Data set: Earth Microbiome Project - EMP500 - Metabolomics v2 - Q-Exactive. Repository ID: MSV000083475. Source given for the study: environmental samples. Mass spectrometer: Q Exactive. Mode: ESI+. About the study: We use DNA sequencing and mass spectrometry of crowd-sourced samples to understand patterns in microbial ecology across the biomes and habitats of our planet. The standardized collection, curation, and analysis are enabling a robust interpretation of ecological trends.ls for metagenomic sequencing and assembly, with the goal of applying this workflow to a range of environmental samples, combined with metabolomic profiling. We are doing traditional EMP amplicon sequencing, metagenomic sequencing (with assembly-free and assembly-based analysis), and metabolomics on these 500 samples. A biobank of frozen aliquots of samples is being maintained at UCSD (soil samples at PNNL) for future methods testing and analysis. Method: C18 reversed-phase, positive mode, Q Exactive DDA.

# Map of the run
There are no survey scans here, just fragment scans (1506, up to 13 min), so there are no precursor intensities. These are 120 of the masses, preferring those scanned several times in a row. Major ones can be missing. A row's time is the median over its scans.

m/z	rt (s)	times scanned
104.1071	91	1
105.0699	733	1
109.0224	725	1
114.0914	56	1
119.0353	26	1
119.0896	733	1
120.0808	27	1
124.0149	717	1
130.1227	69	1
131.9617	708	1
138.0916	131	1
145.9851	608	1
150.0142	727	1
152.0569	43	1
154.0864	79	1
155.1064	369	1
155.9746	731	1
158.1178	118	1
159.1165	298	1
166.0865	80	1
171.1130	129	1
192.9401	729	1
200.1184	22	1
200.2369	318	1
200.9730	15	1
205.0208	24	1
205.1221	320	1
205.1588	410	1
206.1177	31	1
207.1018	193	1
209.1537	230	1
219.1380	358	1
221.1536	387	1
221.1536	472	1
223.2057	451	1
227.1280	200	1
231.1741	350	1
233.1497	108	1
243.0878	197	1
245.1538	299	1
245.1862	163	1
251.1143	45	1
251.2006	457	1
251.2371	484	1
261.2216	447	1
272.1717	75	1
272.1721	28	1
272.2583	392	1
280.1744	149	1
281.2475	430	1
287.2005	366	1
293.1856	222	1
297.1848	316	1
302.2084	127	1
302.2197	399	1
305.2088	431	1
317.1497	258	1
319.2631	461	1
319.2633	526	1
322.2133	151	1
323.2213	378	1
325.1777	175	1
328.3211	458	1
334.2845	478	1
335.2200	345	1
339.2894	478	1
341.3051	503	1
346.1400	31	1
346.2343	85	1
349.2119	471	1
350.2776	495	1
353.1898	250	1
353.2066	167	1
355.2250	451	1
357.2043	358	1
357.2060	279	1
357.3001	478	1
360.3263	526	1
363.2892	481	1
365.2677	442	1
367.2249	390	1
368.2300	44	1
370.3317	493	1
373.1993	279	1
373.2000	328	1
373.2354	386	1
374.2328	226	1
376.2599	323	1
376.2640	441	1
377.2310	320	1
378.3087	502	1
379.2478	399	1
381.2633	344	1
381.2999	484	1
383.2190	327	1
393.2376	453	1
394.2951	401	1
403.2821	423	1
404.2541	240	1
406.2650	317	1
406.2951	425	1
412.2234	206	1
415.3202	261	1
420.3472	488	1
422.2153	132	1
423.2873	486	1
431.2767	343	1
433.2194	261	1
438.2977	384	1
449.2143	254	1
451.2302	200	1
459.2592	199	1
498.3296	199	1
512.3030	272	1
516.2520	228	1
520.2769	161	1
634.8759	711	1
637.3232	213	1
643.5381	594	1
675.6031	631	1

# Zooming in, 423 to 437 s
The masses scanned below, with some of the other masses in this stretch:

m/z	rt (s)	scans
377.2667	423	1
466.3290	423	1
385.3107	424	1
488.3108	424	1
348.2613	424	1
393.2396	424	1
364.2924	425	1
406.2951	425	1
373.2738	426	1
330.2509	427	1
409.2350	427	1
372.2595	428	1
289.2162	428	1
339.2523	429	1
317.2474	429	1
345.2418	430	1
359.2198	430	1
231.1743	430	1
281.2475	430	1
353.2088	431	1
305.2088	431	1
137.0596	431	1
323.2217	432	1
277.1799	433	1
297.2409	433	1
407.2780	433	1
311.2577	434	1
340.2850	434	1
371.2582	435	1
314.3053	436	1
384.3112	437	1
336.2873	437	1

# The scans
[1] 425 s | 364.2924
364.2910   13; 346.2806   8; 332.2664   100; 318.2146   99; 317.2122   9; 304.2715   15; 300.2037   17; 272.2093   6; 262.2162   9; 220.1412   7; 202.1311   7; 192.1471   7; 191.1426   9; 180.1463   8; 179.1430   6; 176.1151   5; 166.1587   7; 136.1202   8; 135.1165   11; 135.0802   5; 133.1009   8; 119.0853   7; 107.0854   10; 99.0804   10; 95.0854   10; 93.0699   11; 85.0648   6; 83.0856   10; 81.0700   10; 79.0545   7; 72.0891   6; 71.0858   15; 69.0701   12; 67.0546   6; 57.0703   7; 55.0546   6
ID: Mass differences fit CH4O to 332.2664, C2H4O2 to 304.2715. Small ions: 135.1165 C10H15+, 93.0699 C7H9+, 81.0700 C6H9+, 71.0858 C5H11+, 69.0701 C5H9+.

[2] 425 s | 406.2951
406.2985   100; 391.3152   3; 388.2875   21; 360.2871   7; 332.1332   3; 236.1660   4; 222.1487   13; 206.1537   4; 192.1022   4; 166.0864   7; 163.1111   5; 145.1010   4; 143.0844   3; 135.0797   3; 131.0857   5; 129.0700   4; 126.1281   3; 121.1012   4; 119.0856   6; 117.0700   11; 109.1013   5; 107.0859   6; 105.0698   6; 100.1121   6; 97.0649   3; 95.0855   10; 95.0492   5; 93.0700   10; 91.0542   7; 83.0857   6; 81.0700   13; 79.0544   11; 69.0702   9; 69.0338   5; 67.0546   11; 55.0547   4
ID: Small ions: 117.0700 C9H9+, 93.0700 C7H9+, 81.0700 C6H9+, 79.0544 C6H7+, 67.0546 C5H7+.

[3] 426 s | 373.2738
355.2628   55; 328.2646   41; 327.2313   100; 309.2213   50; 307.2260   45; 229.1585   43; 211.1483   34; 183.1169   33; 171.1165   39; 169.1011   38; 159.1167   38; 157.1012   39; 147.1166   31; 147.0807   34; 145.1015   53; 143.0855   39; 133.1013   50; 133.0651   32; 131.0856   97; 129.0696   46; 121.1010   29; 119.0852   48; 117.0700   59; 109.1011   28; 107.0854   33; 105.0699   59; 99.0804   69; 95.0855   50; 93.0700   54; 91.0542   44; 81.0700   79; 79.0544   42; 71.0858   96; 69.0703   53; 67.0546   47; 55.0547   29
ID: Assigned product ions: 327.2313 C22H31O2+, 131.0856 C10H11+, 81.0700 C6H9+, 71.0858 C5H11+. The ion is C24H37O3+. Estimated probability 1.00. Likely class: Fatty Acyls.

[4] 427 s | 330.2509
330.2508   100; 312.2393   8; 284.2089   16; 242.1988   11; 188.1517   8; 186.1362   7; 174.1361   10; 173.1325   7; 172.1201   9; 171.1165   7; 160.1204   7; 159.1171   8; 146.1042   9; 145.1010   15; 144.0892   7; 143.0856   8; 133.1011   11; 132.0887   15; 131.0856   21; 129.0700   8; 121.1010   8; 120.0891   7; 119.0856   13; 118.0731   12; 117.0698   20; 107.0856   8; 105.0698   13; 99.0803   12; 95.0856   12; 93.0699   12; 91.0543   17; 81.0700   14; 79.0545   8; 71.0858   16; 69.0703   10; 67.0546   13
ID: Mass differences fit H2O to 312.2393, C2H6O to 284.2089. The ion is C22H33O2+. The selected precursor is its M+1 isotope peak. Estimated probability 0.96.

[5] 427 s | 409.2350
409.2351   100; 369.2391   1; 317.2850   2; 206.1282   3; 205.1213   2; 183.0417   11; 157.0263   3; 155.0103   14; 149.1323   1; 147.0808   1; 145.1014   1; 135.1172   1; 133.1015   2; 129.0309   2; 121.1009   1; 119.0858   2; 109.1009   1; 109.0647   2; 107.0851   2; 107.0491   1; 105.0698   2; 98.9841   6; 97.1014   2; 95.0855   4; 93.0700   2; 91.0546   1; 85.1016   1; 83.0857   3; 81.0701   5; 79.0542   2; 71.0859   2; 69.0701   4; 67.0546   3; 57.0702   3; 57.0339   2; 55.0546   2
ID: Assigned product ions: 183.0417 C5H12O5P+, 155.0103 C3H8O5P+, 98.9841 H4O4P+, 81.0701 C6H9+. Tentatively the lipid LPA 16:1 (C19H37O7P, [M+H]+). Estimated probability 0.66.

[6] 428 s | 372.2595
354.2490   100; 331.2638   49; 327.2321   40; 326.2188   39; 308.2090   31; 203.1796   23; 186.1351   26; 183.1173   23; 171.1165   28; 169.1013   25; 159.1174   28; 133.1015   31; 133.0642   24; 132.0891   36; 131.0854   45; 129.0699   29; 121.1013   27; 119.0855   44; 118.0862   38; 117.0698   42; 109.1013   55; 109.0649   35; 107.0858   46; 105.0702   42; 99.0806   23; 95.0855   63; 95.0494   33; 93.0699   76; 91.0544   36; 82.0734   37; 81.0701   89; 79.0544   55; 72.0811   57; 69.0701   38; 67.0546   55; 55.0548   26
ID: Mass differences fit H2O to 354.2490. Small ions: 95.0855 C7H11+, 93.0699 C7H9+, 81.0701 C6H9+, 72.0811 C4H10N+, 67.0546 C5H7+.

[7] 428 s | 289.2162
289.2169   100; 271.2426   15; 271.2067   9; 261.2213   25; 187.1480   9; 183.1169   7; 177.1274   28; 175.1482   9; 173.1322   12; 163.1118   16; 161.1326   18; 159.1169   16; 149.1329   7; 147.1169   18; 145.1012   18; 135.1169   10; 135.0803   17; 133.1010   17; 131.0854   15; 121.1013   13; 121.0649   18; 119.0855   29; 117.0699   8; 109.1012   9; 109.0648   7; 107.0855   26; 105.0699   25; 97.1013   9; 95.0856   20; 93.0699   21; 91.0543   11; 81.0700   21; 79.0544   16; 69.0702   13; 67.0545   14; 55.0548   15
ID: Assigned product ions: 177.1274 C12H17O+, 119.0855 C9H11+. The ion is C19H29O2+. Estimated probability 1.00.

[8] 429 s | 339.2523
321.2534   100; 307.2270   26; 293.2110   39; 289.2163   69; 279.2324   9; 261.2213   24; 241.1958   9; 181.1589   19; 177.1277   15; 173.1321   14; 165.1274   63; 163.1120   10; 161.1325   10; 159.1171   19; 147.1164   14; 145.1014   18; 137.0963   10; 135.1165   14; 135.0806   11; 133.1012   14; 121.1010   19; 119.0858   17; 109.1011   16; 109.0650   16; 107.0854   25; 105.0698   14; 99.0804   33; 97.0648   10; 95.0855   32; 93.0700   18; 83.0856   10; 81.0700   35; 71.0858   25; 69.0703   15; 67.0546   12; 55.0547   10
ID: Mass differences fit CH4O to 307.2270, C2H6O to 293.2110. Ion formula probably C20H35O4+. Estimated probability 0.56.

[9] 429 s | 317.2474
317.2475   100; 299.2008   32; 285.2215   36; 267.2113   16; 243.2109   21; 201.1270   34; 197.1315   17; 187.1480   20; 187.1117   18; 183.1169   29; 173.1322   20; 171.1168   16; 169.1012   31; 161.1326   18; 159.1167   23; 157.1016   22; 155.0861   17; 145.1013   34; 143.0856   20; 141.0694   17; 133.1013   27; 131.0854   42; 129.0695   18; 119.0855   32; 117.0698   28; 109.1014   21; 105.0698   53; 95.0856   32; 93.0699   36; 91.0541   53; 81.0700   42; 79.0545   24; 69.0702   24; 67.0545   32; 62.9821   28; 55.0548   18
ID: Fragment formulas: 285.2215 C20H29O+, 131.0854 C10H11+, 105.0698 C8H9+, 93.0699 C7H9+, 91.0541 C7H7+, 81.0700 C6H9+. The ion is C21H33O2+. Estimated probability 1.00.

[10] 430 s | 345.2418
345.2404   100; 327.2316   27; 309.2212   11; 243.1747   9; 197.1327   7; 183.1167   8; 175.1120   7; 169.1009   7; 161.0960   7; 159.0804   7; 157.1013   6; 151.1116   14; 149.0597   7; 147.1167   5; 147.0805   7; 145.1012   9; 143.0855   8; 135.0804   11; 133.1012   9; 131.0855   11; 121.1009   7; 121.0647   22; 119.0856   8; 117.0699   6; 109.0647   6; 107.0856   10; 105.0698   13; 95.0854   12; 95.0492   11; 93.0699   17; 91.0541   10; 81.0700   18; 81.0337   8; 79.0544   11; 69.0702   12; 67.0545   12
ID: Assigned ions: 327.2316 C22H31O2+, 121.0647 C8H9O+, 105.0698 C8H9+, 93.0699 C7H9+, 81.0700 C6H9+, 69.0702 C5H9+. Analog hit: Prostaglandin A1 | CCCCCC(O)C=CC1C=CC(=O)C1CCCCCCC(=O)O | [M+H-H2O]+ | delta +26.0157 | +C2H2. That gives C22H33O3+. The formula is firmer than the structure.

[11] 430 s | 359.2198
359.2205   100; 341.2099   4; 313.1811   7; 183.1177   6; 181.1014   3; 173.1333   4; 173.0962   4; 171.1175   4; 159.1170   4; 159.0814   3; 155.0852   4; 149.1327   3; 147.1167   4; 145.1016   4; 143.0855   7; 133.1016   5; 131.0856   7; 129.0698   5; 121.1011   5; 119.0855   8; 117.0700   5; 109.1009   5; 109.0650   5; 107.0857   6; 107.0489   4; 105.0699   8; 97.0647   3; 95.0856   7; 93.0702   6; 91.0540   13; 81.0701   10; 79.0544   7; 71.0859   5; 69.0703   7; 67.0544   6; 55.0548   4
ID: Mass differences fit H2O to 341.2099. Assigned product ions: 91.0540 C7H7+, 81.0701 C6H9+. Ion formula probably C20H32NaO4+. Estimated probability 0.74.

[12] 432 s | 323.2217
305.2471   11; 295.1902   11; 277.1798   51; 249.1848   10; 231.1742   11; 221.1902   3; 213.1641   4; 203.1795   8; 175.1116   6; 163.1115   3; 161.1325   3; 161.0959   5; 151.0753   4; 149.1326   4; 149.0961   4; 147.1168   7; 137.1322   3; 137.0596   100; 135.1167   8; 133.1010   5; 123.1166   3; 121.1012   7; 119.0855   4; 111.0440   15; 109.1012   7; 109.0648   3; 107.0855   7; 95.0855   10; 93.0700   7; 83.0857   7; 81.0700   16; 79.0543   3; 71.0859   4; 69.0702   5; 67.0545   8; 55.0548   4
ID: Mass differences fit C2H4 to 295.1902, C2H6O to 277.1798. Fragment formulas: 277.1798 C17H25O3+, 137.0596 C8H9O2+, 81.0700 C6H9+. C19H31O4+; most likely C19H30O4 as [M+H]+. No structure assigned. Estimated probability 0.77.

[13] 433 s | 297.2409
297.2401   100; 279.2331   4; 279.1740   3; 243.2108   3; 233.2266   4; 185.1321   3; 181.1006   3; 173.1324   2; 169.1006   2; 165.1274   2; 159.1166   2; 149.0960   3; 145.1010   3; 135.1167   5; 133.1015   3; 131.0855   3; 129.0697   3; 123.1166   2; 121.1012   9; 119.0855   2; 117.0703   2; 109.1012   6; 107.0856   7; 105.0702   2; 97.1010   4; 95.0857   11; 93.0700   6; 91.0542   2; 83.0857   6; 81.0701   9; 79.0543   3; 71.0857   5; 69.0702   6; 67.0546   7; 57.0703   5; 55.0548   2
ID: Small ions: 107.0856 C8H11+, 95.0857 C7H11+, 83.0857 C6H11+, 81.0701 C6H9+, 67.0546 C5H7+.

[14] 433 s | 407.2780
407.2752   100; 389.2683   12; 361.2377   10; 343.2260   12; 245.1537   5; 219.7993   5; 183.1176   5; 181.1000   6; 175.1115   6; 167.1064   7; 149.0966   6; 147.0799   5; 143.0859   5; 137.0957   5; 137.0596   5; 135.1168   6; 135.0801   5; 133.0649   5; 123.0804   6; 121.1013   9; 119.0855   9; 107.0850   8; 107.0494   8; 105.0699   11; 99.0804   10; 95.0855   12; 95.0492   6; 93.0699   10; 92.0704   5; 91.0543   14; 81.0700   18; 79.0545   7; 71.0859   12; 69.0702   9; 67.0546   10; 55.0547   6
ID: Mass differences fit H2O to 389.2683. Small ions: 105.0699 C8H9+, 95.0855 C7H11+, 91.0543 C7H7+, 81.0700 C6H9+, 71.0859 C5H11+.

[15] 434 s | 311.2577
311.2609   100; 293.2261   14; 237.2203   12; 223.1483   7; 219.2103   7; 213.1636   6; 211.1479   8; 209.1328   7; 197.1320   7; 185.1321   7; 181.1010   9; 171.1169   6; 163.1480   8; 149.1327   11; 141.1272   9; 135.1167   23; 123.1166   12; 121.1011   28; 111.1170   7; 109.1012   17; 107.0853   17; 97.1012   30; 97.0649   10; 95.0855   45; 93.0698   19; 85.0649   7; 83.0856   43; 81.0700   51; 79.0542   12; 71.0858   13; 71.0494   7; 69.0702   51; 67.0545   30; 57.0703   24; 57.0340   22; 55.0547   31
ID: Fragment formulas: 81.0700 C6H9+, 69.0702 C5H9+. Lipid MG 16:1 (C19H36O4, [M+H-H2O]+), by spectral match. Belongs to monoacylglycerol.

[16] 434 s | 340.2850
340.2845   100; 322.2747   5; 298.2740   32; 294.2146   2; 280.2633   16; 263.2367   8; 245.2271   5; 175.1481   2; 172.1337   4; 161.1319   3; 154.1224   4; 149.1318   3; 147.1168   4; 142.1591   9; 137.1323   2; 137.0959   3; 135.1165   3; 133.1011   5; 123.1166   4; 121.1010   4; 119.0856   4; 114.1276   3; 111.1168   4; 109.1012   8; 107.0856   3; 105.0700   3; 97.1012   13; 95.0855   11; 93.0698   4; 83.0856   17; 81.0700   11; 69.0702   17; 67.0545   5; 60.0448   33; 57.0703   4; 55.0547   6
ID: Peaks explained: 298.2740 C18H36NO2+, 83.0856 C6H11+, 69.0702 C5H9+, 60.0448 C2H6NO+. C20H38NO3+; most likely C20H37NO3 as [M+H]+. No structure assigned. Estimated probability 0.80.

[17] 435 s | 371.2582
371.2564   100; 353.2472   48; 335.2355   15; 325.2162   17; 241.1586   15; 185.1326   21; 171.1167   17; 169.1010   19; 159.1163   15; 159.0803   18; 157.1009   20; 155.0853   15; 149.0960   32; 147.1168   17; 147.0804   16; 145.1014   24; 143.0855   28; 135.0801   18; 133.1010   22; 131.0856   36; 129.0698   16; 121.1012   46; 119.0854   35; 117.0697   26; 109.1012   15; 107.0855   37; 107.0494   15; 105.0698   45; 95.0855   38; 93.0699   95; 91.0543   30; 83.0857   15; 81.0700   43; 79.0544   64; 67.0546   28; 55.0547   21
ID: Fragment formulas: 105.0698 C8H9+, 93.0699 C7H9+, 81.0700 C6H9+, 79.0544 C6H7+. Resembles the [M+H]+ spectrum of 9-hydroxy-1,4a-dimethyl-7-propan-2-yl-2,3,4,9,10,10a-hexahydrophenanthrene-1-carboxylic acid (CC(C)c1ccc2c(c1)C(O)CC1C(C)(C(=O)O)CCCC21C, m/z 317.2111); the precursor differs by +C4H6. That gives C24H34O3 ([M+H]+). The scaffold is a hypothesis.

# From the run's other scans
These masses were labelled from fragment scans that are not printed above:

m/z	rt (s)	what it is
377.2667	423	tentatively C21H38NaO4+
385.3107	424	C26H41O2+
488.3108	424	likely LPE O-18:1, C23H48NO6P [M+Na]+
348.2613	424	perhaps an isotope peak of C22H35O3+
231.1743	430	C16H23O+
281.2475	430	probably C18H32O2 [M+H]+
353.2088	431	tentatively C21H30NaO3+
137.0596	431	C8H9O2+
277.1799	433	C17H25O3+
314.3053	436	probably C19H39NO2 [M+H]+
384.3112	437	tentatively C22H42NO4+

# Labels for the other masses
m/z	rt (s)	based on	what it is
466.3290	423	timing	probably [M+H]+ of the molecule that gives 488.3108 (likely LPE O-18:1)
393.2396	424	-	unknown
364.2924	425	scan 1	unknown
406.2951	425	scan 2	unknown
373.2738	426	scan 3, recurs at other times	C24H37O3+ (perhaps background, or a peak's tail)
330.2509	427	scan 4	perhaps an isotope peak of C22H33O2+
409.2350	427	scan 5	tentatively LPA 16:1, C19H37O7P [M+H]+
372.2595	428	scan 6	unknown
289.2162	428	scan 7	C19H29O2+
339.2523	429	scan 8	tentatively C20H35O4+
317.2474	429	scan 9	C21H33O2+
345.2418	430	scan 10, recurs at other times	C22H33O3+ (perhaps background, or a peak's tail)
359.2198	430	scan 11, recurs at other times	tentatively C20H32NaO4+ (perhaps background, or a peak's tail)
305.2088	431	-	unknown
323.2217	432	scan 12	probably C19H30O4 [M+H]+
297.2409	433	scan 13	unknown
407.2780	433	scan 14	unknown
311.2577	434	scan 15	putatively MG 16:1, C19H36O4 [M+H-H2O]+
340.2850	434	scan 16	probably C20H37NO3 [M+H]+
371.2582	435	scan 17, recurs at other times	probably C24H34O3 [M+H]+ (perhaps background, or a peak's tail)
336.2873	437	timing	probably [M+Na]+ of the molecule that gives 314.3053 (C19H39NO2)

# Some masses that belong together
- At 424 s, 2 masses probably come from one molecule, likely LPE O-18:1 (C23H48NO6P): 488.3108 [M+Na]+ and 466.3290 [M+H]+.
- At 436 s, 2 masses probably come from one molecule, C19H39NO2: 314.3053 [M+H]+ and 336.2873 [M+Na]+.